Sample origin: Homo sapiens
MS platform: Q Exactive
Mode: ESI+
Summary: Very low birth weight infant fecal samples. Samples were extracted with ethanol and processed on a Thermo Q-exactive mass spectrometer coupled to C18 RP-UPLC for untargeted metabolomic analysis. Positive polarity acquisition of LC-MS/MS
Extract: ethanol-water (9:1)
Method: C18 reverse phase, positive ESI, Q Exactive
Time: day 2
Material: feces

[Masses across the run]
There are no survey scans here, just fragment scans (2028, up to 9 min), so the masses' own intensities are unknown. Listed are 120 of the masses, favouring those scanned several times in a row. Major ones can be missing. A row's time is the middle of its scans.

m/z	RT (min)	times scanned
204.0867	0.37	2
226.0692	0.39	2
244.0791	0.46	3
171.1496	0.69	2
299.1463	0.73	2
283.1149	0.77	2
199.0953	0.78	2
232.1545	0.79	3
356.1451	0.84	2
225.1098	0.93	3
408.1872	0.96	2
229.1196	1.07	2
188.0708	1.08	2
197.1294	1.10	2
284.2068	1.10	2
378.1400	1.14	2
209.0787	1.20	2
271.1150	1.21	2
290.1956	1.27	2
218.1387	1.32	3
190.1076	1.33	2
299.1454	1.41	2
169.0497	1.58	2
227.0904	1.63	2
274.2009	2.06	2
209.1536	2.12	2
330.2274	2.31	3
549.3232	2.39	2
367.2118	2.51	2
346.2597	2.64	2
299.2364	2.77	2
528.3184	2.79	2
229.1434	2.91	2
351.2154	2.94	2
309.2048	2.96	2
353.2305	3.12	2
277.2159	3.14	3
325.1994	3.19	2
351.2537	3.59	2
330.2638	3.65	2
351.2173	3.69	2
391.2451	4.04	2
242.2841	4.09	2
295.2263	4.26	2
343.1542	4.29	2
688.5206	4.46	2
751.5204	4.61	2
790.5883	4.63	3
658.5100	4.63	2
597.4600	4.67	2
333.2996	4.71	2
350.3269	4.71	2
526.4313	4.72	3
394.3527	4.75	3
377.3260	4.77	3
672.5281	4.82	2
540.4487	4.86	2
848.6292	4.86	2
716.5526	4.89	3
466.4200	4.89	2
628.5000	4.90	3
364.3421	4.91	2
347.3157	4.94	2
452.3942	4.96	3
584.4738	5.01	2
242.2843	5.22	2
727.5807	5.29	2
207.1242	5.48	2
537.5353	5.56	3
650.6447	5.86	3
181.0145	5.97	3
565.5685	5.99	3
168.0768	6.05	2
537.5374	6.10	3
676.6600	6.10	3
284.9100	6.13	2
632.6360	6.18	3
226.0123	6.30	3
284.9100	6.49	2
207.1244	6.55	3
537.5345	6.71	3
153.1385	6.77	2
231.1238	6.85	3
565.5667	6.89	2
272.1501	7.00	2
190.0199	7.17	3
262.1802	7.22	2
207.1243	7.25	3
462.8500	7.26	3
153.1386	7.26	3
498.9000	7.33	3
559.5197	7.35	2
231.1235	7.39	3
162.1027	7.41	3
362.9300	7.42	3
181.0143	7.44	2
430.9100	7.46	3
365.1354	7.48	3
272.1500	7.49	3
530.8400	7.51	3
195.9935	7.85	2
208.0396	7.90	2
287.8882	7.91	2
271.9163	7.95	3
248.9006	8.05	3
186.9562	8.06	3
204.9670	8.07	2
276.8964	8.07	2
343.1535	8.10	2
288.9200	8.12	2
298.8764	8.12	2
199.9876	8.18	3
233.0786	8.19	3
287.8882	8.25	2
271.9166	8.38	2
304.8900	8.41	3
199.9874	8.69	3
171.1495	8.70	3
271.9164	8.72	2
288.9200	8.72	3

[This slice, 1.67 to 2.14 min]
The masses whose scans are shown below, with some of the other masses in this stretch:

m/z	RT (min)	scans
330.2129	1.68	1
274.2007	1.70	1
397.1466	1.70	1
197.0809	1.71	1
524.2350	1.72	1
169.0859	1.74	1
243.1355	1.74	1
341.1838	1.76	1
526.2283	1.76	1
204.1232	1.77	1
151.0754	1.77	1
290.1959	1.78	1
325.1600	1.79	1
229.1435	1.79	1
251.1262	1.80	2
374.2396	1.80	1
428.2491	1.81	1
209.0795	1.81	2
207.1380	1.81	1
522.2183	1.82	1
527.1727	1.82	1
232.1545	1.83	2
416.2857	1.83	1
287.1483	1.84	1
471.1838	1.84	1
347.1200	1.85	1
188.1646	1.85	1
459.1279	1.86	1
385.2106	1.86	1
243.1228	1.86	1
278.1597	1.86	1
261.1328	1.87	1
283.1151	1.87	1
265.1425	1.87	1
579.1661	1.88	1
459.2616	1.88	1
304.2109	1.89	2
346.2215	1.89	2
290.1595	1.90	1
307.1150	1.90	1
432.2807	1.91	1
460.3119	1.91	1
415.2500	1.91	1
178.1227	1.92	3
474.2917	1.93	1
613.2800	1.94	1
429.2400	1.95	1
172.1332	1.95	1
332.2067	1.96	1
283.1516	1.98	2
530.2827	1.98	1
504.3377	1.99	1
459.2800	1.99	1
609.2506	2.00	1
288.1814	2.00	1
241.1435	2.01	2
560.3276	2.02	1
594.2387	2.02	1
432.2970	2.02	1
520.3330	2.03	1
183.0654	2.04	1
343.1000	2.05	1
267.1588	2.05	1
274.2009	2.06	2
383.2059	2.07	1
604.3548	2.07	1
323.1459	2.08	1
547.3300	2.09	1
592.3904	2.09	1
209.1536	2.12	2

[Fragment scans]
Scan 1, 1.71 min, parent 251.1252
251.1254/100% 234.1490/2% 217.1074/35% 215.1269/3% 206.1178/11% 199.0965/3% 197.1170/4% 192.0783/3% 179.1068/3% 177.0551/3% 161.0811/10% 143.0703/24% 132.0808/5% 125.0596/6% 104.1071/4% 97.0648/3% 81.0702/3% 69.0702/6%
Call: Best ion formula, uncertain: C12H20NaO4+.

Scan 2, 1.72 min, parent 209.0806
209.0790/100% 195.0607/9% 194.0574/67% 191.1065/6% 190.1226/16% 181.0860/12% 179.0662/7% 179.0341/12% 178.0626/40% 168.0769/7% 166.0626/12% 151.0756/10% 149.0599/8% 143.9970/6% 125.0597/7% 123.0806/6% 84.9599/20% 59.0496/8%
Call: Mass differences fit CO to 181.0860, C2H4O2 to 149.0599. Candidate ion formulas, none certain: C11H13O4+ 0.82. Assuming C11H13O4+: assigned product ions: 181.0860 C10H13O3+, 179.0341 C9H7O4+, 151.0756 C9H11O2+, 149.0599 C9H9O2+, 125.0597 C7H9O2+, 123.0806 C8H11O+, 59.0496 C3H7O+. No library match. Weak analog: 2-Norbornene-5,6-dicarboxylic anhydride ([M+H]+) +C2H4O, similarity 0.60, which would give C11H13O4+.

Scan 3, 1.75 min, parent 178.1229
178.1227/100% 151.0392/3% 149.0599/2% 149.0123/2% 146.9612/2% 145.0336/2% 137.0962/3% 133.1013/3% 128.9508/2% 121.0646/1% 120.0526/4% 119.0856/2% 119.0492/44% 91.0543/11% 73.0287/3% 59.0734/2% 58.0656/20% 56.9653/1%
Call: Composition C11H16NO+; not identified further.
Fragment ions: 58.0656 = C3H8N+; 91.0543 = C7H7+; 119.0492 = C8H7O+; 119.0856 = C9H11+; 133.1013 = C10H13+; 137.0962 = C9H13O+; 178.1227 = C11H16NO+ precursor
Candidates for C11H16NO [M]+, with the chance of each: (2-formylphenyl)methyl-trimethylazanium, C[N+](C)(C)Cc1ccccc1C=O (16%); trimethyl(phenacyl)azanium, C[N+](C)(C)CC(=O)c1ccccc1 (9%); (3-formylphenyl)methyl-trimethylazanium, C[N+](C)(C)Cc1cccc(C=O)c1 (6%); other (69%)

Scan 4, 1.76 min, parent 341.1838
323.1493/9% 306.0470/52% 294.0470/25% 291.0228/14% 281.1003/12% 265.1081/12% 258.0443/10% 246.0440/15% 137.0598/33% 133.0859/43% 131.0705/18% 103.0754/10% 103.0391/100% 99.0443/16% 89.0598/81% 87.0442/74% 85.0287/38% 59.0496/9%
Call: By mass alone: 103.0391 C4H7O3+, 89.0598 C4H9O2+, 87.0442 C4H7O2+, 85.0287 C4H5O2+, 59.0496 C3H7O+. Commonly read as 89.0598 (polyethylene glycol unit), though other structures fit. Formula: undetermined. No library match.

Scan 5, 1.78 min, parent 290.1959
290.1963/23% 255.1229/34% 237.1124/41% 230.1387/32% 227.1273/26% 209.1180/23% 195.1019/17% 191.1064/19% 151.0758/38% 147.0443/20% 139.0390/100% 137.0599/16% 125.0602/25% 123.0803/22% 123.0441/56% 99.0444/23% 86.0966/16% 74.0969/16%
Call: Best ion formula, uncertain: C14H28NO5+.
Fragment ions: 99.0444 = C5H7O2+; 123.0441 = C7H7O2+; 123.0803 = C8H11O+; 125.0602 = C7H9O2+; 137.0599 = C8H9O2+; 139.0390 = C7H7O3+; 147.0443 = C9H7O2+; 151.0758 = C9H11O2+; 191.1064 = C12H15O2+; 195.1019 = C11H15O3+; 209.1180 = C12H17O3+; 227.1273 = C12H19O4+; 230.1387 = C11H20NO4+; 290.1963 = C14H28NO5+ precursor

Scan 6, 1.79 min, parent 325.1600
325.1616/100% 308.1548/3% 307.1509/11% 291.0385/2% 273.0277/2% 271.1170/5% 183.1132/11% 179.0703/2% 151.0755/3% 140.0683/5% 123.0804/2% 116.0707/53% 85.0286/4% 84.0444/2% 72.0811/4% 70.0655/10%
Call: Mass differences fit H2O to 307.1509. Candidate ion formulas, none certain: C12H25N2O8+ 0.75. The first would be C12H24N2O8 as [M+H]+. Assuming C12H25N2O8+: fragments: 307.1509 C12H23N2O7+, 183.1132 C9H15N2O2+, 179.0703 C10H11O3+, 151.0755 C9H11O2+, 116.0707 C5H10NO2+, 85.0286 C4H5O2+, 72.0811 C4H10N+, 70.0655 C4H8N+. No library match.

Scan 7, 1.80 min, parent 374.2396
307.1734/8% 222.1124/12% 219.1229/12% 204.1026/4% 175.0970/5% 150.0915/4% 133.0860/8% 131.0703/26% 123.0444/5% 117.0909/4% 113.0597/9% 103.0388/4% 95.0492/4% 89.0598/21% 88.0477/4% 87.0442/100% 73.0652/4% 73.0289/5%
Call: Best ion formula, uncertain: C15H36NO9+. A better scan would help confirm this.
Fragment ions: 73.0289 = C3H5O2+; 73.0652 = C4H9O+; 87.0442 = C4H7O2+; 89.0598 = C4H9O2+; 95.0492 = C6H7O+; 103.0388 = C4H7O3+; 113.0597 = C6H9O2+; 117.0909 = C6H13O2+; 123.0444 = C7H7O2+; 131.0703 = C6H11O3+; 133.0860 = C6H13O3+; 150.0915 = C9H12NO+; 175.0970 = C8H15O4+; 307.1734 = C14H27O7+

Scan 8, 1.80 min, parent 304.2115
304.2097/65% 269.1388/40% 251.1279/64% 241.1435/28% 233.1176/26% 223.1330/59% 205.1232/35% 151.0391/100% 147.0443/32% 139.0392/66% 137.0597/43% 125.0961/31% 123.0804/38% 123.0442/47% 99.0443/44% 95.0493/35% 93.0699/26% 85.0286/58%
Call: [M+H]+ of CAR 8:0;O, C15H29NO5 (rule-based lipid annotation).
Fragment ions: 85.0286 = C4H5O2+; 93.0699 = C7H9+; 95.0493 = C6H7O+; 99.0443 = C5H7O2+; 123.0442 = C7H7O2+; 123.0804 = C8H11O+; 125.0961 = C8H13O+; 137.0597 = C8H9O2+; 139.0392 = C7H7O3+; 147.0443 = C9H7O2+; 151.0391 = C8H7O3+; 205.1232 = C13H17O2+; 223.1330 = C13H19O3+; 241.1435 = C13H21O4+; 304.2097 = C15H30NO5+ precursor

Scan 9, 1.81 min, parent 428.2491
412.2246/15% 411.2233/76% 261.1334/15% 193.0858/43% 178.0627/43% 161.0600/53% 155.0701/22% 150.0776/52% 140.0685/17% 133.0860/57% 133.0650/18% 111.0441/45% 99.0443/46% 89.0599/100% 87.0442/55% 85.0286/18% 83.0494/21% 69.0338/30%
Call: C18H38NO10+; most likely C18H34O10 as [M+NH4]+. No structure assigned.
Fragment ions: 69.0338 = C4H5O+; 83.0494 = C5H7O+; 85.0286 = C4H5O2+; 87.0442 = C4H7O2+; 89.0599 = C4H9O2+; 99.0443 = C5H7O2+; 111.0441 = C6H7O2+; 133.0650 = C9H9O+; 133.0860 = C6H13O3+; 155.0701 = C8H11O3+; 161.0600 = C10H9O2+; 178.0627 = C10H10O3+•; 193.0858 = C11H13O3+; 411.2233 = C18H35O10+
Candidates for C18H34O10 [M+NH4]+, with the chance of each: OCCOCCOCCOC1COC2C(OCCOCCOCCO)COC12 (in silico) (15%); other (85%)

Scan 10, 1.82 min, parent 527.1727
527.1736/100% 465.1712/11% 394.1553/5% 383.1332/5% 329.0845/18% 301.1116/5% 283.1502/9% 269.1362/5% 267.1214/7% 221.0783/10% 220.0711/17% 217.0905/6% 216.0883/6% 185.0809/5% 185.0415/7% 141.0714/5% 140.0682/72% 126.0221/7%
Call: Best ion formula, uncertain: C22H32NaO13+.
Fragment ions: 185.0415 = C6H10NaO5+; 185.0809 = C9H13O4+; 220.0711 = C10H13NaO4+•; 221.0783 = C10H14NaO4+; 269.1362 = C12H22NaO5+; 301.1116 = C10H21O10+; 465.1712 = C21H30NaO10+; 527.1736 = C22H32NaO13+ precursor

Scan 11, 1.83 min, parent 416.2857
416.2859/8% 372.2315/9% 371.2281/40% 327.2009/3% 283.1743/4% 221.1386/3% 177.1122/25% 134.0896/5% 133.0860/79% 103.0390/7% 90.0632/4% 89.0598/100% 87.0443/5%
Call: C18H42NO9+; most likely C18H38O9 as [M+NH4]+. No structure assigned.
Fragment ions: 87.0443 = C4H7O2+; 89.0598 = C4H9O2+; 103.0390 = C4H7O3+; 133.0860 = C6H13O3+; 177.1122 = C8H17O4+; 371.2281 = C16H35O9+; 416.2859 = C18H42NO9+ precursor
Candidates for C18H38O9 [M+NH4]+, with the chance of each: 3,6,9,12,15,18,21,24-octaoxahexacosan-1-ol, CCOCCOCCOCCOCCOCCOCCOCCOCCO (41%); other (59%)

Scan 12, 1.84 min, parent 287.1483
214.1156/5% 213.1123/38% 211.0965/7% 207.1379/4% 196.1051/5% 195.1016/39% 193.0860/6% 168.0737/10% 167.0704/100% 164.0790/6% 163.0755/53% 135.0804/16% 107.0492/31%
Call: C14H23O6+; most likely C14H22O6 as [M+H]+. No structure assigned.
Fragment ions: 107.0492 = C7H7O+; 135.0804 = C9H11O+; 167.0704 = C9H11O3+; 193.0860 = C11H13O3+; 195.1016 = C11H15O3+; 211.0965 = C11H15O4+; 213.1123 = C11H17O4+
Candidates for C14H22O6 [M+H]+, with the chance of each: COc1cc(CCCO)cc(OC)c1OC(CO)CO (14%); other (86%)

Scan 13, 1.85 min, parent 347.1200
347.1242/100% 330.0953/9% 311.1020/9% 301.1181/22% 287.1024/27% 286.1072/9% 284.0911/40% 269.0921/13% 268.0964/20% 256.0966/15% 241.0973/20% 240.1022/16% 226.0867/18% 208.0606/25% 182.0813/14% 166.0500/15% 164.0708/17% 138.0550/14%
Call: Mass differences fit NH3 to 330.0953. Formula: undetermined. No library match.

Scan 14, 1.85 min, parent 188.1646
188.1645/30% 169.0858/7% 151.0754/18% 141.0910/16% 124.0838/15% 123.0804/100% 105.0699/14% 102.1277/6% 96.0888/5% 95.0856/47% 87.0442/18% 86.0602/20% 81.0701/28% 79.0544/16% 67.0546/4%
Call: Composition C10H22NO2+; not identified further. Much of the strong signal is not assigned to this ion.

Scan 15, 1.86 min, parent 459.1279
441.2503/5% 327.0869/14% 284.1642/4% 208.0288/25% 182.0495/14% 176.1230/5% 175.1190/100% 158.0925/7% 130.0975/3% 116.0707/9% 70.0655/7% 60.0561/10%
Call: C16H23N6O8S+; most likely C16H22N6O8S as [M+H]+. No structure assigned. Likely class: Purine nucleosides.
Fragment ions: 70.0655 = C4H8N+; 116.0707 = C5H10NO2+; 158.0925 = C6H12N3O2+; 175.1190 = C6H15N4O2+; 327.0869 = C11H15N6O4S+
Candidates for C16H22N6O8S [M+H]+, with the chance of each: CSc1nc(NC(=O)NC(C(=O)O)C(C)O)c2ncn(C3OC(CO)C(O)C3O)c2n1 (47%); CSc1nc(N(C(N)=O)C(C(=O)O)C(C)O)c2ncn(C3OC(CO)C(O)C3O)c2n1 (4%); other (49%)

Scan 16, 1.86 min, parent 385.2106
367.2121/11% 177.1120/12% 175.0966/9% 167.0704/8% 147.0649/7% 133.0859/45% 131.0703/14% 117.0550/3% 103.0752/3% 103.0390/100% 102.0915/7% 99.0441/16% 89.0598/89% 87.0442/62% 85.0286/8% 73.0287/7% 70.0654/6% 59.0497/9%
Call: By mass alone: 103.0390 C4H7O3+, 89.0598 C4H9O2+, 87.0442 C4H7O2+, 85.0286 C4H5O2+, 73.0287 C3H5O2+, 70.0654 C4H8N+, 59.0497 C3H7O+. Commonly read as 89.0598 (polyethylene glycol unit), though other structures fit. Formula: undetermined. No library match.

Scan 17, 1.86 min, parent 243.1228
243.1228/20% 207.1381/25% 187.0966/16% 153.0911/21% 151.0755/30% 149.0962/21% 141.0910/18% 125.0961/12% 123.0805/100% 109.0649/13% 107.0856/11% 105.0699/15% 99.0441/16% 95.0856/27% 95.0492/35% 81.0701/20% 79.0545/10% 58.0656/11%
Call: C12H19O5+; most likely C12H18O5 as [M+H]+. No structure assigned.
Fragment ions: 79.0545 = C6H7+; 81.0701 = C6H9+; 95.0492 = C6H7O+; 95.0856 = C7H11+; 99.0441 = C5H7O2+; 105.0699 = C8H9+; 107.0856 = C8H11+; 109.0649 = C7H9O+; 123.0805 = C8H11O+; 125.0961 = C8H13O+; 141.0910 = C8H13O2+; 149.0962 = C10H13O+; 151.0755 = C9H11O2+; 153.0911 = C9H13O2+; 187.0966 = C9H15O4+; 243.1228 = C12H19O5+ precursor

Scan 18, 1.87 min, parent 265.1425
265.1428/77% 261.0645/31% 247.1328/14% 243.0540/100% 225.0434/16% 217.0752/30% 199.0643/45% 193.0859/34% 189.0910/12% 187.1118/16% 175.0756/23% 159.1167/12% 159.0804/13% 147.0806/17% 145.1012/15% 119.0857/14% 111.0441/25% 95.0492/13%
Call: Composition C15H21O4+; not identified further. A better scan would help confirm this.

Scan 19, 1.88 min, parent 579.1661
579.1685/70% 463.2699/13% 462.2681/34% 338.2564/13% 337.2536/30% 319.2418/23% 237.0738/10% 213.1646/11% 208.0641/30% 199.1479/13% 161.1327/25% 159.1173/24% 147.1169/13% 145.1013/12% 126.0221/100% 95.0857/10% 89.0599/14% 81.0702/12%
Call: Composition C25H32NaO14+; not identified further. A better scan would help confirm this. Much of the strong signal is not assigned to this ion.

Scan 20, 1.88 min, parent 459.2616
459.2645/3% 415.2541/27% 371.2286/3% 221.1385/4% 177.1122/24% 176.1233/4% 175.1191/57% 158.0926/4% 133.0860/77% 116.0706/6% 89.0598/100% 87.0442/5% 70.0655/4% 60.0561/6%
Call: By mass alone: 116.0706 C5H10NO2+, 89.0598 C4H9O2+, 87.0442 C4H7O2+. Commonly read as 89.0598 (polyethylene glycol unit), though other structures fit. Candidate ion formulas, none certain: C24H35N4O5+ 0.11. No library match.

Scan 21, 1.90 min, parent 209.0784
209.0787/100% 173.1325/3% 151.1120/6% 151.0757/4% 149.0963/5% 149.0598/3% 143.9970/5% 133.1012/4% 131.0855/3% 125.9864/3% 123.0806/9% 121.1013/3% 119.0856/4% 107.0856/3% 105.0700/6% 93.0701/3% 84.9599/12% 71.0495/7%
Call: Best ion formula, uncertain: C9H14NaO4+.
Fragment ions: 71.0495 = C4H7O+; 93.0701 = C7H9+; 105.0700 = C8H9+; 107.0856 = C8H11+; 123.0806 = C8H11O+; 149.0598 = C9H9O2+; 151.0757 = C9H11O2+; 209.0787 = C9H14NaO4+ precursor

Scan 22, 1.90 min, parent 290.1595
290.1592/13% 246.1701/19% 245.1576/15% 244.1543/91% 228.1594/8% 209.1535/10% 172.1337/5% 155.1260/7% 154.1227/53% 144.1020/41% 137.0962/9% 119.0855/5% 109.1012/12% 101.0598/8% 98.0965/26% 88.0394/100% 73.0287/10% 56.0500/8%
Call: C13H24NO6+; most likely C13H23NO6 as [M+H]+. No structure assigned.
Fragment ions: 56.0500 = C3H6N+; 73.0287 = C3H5O2+; 88.0394 = C3H6NO2+; 98.0965 = C6H12N+; 101.0598 = C5H9O2+; 109.1012 = C8H13+; 119.0855 = C9H11+; 137.0962 = C9H13O+; 144.1020 = C7H14NO2+; 154.1227 = C9H16NO+; 172.1337 = C9H18NO2+; 228.1594 = C12H22NO3+; 244.1543 = C12H22NO4+; 246.1701 = C12H24NO4+; 290.1592 = C13H24NO6+ precursor

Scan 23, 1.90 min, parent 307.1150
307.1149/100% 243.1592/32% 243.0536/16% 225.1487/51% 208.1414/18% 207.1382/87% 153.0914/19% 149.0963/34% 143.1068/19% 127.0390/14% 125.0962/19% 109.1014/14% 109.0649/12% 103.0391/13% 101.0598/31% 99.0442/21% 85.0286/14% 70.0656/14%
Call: By mass alone: 109.1014 C8H13+, 103.0391 C4H7O3+, 85.0286 C4H5O2+, 70.0656 C4H8N+. Commonly read as 70.0656 (proline immonium), though other structures fit. Formula: undetermined. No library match.

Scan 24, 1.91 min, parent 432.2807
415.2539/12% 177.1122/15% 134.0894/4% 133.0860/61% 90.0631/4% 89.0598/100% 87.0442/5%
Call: Likely Nonaethylene glycol, OCCOCCOCCOCCOCCOCCOCCOCCOCCO (C18H38O10, [M+NH4]+). Likely class: Organooxygen compounds.
Fragment ions: 87.0442 = C4H7O2+; 89.0598 = C4H9O2+; 133.0860 = C6H13O3+; 177.1122 = C8H17O4+; 415.2539 = C18H39O10+
Candidates for C18H38O10 [M+NH4]+, with the chance of each: Nonaethylene glycol, OCCOCCOCCOCCOCCOCCOCCOCCOCCO (88%); other (12%)

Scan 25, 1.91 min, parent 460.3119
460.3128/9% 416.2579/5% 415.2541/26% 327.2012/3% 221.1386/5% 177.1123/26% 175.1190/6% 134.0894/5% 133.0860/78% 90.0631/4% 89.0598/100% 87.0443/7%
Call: [M+NH4]+ of C20H42O10; best candidate, uncertain: PEG-10EO, CCOCCOCCOCCOCCOCCOCCOCCOCCOCCO. Likely class: Organooxygen compounds.
Fragment ions: 87.0443 = C4H7O2+; 89.0598 = C4H9O2+; 133.0860 = C6H13O3+; 177.1123 = C8H17O4+; 221.1386 = C10H21O5+; 415.2541 = C18H39O10+; 460.3128 = C20H46NO10+ precursor
Candidates for C20H42O10 [M+NH4]+, with the chance of each: PEG-10EO, CCOCCOCCOCCOCCOCCOCCOCCOCCOCCO (55%); other (45%)

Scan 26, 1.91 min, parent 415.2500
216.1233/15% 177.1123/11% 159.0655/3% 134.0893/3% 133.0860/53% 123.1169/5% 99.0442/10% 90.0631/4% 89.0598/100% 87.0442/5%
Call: Likely Nonaethylene glycol, OCCOCCOCCOCCOCCOCCOCCOCCOCCO (C18H38O10, [M+H]+). Likely class: Organooxygen compounds.
Fragment ions: 87.0442 = C4H7O2+; 89.0598 = C4H9O2+; 99.0442 = C5H7O2+; 123.1169 = C9H15+; 133.0860 = C6H13O3+; 177.1123 = C8H17O4+
Candidates for C18H38O10 [M+H]+, with the chance of each: Nonaethylene glycol, OCCOCCOCCOCCOCCOCCOCCOCCOCCO (85%); other (15%)

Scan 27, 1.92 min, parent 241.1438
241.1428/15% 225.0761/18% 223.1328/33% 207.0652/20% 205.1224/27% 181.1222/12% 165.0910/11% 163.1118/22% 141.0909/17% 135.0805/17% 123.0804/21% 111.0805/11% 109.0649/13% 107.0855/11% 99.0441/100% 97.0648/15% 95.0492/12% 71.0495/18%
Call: Composition C13H21O4+; not identified further.
Fragment ions: 71.0495 = C4H7O+; 95.0492 = C6H7O+; 97.0648 = C6H9O+; 99.0441 = C5H7O2+; 107.0855 = C8H11+; 109.0649 = C7H9O+; 111.0805 = C7H11O+; 123.0804 = C8H11O+; 135.0805 = C9H11O+; 141.0909 = C8H13O2+; 163.1118 = C11H15O+; 165.0910 = C10H13O2+; 181.1222 = C11H17O2+; 205.1224 = C13H17O2+; 223.1328 = C13H19O3+; 241.1428 = C13H21O4+ precursor

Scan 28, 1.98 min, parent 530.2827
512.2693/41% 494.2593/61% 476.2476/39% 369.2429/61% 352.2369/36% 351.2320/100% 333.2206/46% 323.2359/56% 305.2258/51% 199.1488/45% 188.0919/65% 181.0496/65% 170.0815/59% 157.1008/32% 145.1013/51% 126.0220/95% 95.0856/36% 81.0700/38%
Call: Mass differences fit 2 H2O to 494.2593. By mass alone: 157.1008 C12H13+, 145.1013 C11H13+, 95.0856 C7H11+, 81.0700 C6H9+. Formula: undetermined. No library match.

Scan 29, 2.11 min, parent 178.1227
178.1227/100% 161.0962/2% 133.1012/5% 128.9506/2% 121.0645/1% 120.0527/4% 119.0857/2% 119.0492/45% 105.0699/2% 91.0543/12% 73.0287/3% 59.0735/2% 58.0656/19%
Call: Composition C11H16NO+; not identified further.
Fragment ions: 58.0656 = C3H8N+; 91.0543 = C7H7+; 119.0492 = C8H7O+; 119.0857 = C9H11+; 133.1012 = C10H13+; 161.0962 = C11H13O+; 178.1227 = C11H16NO+ precursor
Candidates for C11H16NO [M]+, with the chance of each: (2-formylphenyl)methyl-trimethylazanium, C[N+](C)(C)Cc1ccccc1C=O (16%); trimethyl(phenacyl)azanium, C[N+](C)(C)CC(=O)c1ccccc1 (9%); (3-formylphenyl)methyl-trimethylazanium, C[N+](C)(C)Cc1cccc(C=O)c1 (6%); other (69%)

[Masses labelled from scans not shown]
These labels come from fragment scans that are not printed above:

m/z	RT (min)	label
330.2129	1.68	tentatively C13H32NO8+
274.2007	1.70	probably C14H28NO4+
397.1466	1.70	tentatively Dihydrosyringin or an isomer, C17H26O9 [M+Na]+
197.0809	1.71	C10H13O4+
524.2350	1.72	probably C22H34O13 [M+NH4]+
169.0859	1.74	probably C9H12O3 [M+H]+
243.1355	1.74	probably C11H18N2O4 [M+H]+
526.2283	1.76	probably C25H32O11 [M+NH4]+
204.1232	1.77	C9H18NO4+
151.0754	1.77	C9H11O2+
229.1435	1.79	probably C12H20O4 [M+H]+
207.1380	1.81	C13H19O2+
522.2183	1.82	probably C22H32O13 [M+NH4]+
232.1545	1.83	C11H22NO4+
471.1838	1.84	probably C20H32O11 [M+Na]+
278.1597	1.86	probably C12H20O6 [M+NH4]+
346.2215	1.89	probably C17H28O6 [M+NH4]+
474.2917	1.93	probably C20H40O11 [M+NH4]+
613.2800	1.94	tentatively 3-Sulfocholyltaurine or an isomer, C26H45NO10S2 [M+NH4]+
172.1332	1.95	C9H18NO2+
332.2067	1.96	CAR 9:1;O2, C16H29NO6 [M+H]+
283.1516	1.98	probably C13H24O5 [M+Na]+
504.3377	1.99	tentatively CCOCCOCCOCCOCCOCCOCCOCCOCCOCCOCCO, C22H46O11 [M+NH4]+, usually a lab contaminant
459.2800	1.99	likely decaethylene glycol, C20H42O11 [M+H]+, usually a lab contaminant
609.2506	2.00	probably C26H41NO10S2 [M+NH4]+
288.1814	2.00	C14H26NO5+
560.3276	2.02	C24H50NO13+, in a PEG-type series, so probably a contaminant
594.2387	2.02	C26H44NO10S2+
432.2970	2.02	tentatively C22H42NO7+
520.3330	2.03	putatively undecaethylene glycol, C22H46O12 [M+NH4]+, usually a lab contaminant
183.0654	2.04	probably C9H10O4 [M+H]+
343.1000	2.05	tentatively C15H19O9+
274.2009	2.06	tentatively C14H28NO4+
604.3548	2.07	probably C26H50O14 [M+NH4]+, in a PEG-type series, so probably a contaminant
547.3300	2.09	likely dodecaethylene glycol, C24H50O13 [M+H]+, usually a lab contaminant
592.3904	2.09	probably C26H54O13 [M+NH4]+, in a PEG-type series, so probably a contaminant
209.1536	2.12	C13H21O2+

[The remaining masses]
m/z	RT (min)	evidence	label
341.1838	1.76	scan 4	unknown
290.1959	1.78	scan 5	tentatively C14H28NO5+
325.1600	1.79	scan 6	unknown
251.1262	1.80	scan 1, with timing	probably [M+Na]+ of the molecule that gives 229.1435 (C12H20O4)
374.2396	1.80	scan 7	tentatively C15H36NO9+
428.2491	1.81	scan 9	probably C18H34O10 [M+NH4]+, in a PEG-type series, so probably a contaminant
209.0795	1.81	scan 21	tentatively C9H14NaO4+
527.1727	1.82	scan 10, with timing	probably [M+Na]+ of the molecule that gives 522.2183 (C22H32O13)
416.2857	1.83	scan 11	probably C18H38O9 [M+NH4]+, in a PEG-type series, so probably a contaminant
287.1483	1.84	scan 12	probably C14H22O6 [M+H]+
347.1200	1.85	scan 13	unknown
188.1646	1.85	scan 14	probably C10H22NO2+ (the spectrum may be mixed)
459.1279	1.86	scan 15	probably C16H22N6O8S [M+H]+
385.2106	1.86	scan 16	unknown
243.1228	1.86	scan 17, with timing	probably [M+H-H2O]+ of the molecule that gives 278.1597 (C12H20O6)
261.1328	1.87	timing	probably [M+H]+ of the molecule that gives 278.1597 (C12H20O6)
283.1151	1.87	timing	probably [M+Na]+ of the molecule that gives 278.1597 (C12H20O6)
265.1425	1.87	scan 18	probably C15H21O4+
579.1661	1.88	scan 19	probably C25H32NaO14+ (the spectrum may be mixed)
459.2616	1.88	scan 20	unknown
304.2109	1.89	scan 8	CAR 8:0;O, C15H29NO5 [M+H]+
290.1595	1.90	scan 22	probably C13H23NO6 [M+H]+
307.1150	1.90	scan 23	unknown
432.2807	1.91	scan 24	likely Nonaethylene glycol, C18H38O10 [M+NH4]+, usually a lab contaminant
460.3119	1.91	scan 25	tentatively PEG-10EO, C20H42O10 [M+NH4]+, usually a lab contaminant
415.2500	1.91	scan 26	likely Nonaethylene glycol, C18H38O10 [M+H]+, usually a lab contaminant
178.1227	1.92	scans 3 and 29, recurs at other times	C11H16NO+ (perhaps background, or a peak's tail)
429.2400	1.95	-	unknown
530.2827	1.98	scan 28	unknown
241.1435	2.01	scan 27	C13H21O4+
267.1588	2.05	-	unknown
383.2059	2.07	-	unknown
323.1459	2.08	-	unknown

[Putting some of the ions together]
- At 1.79 min, 2 masses probably come from one molecule, C12H20O4: 229.1435 [M+H]+ and 251.1262 [M+Na]+.
- At 1.82 min, 2 masses probably come from one molecule, C22H32O13: 522.2183 [M+NH4]+ and 527.1727 [M+Na]+.
- At 1.86 min, 4 masses probably come from one molecule, C12H20O6: 278.1597 [M+NH4]+, 261.1328 [M+H]+, 283.1151 [M+Na]+ and 243.1228 [M+H-H2O]+.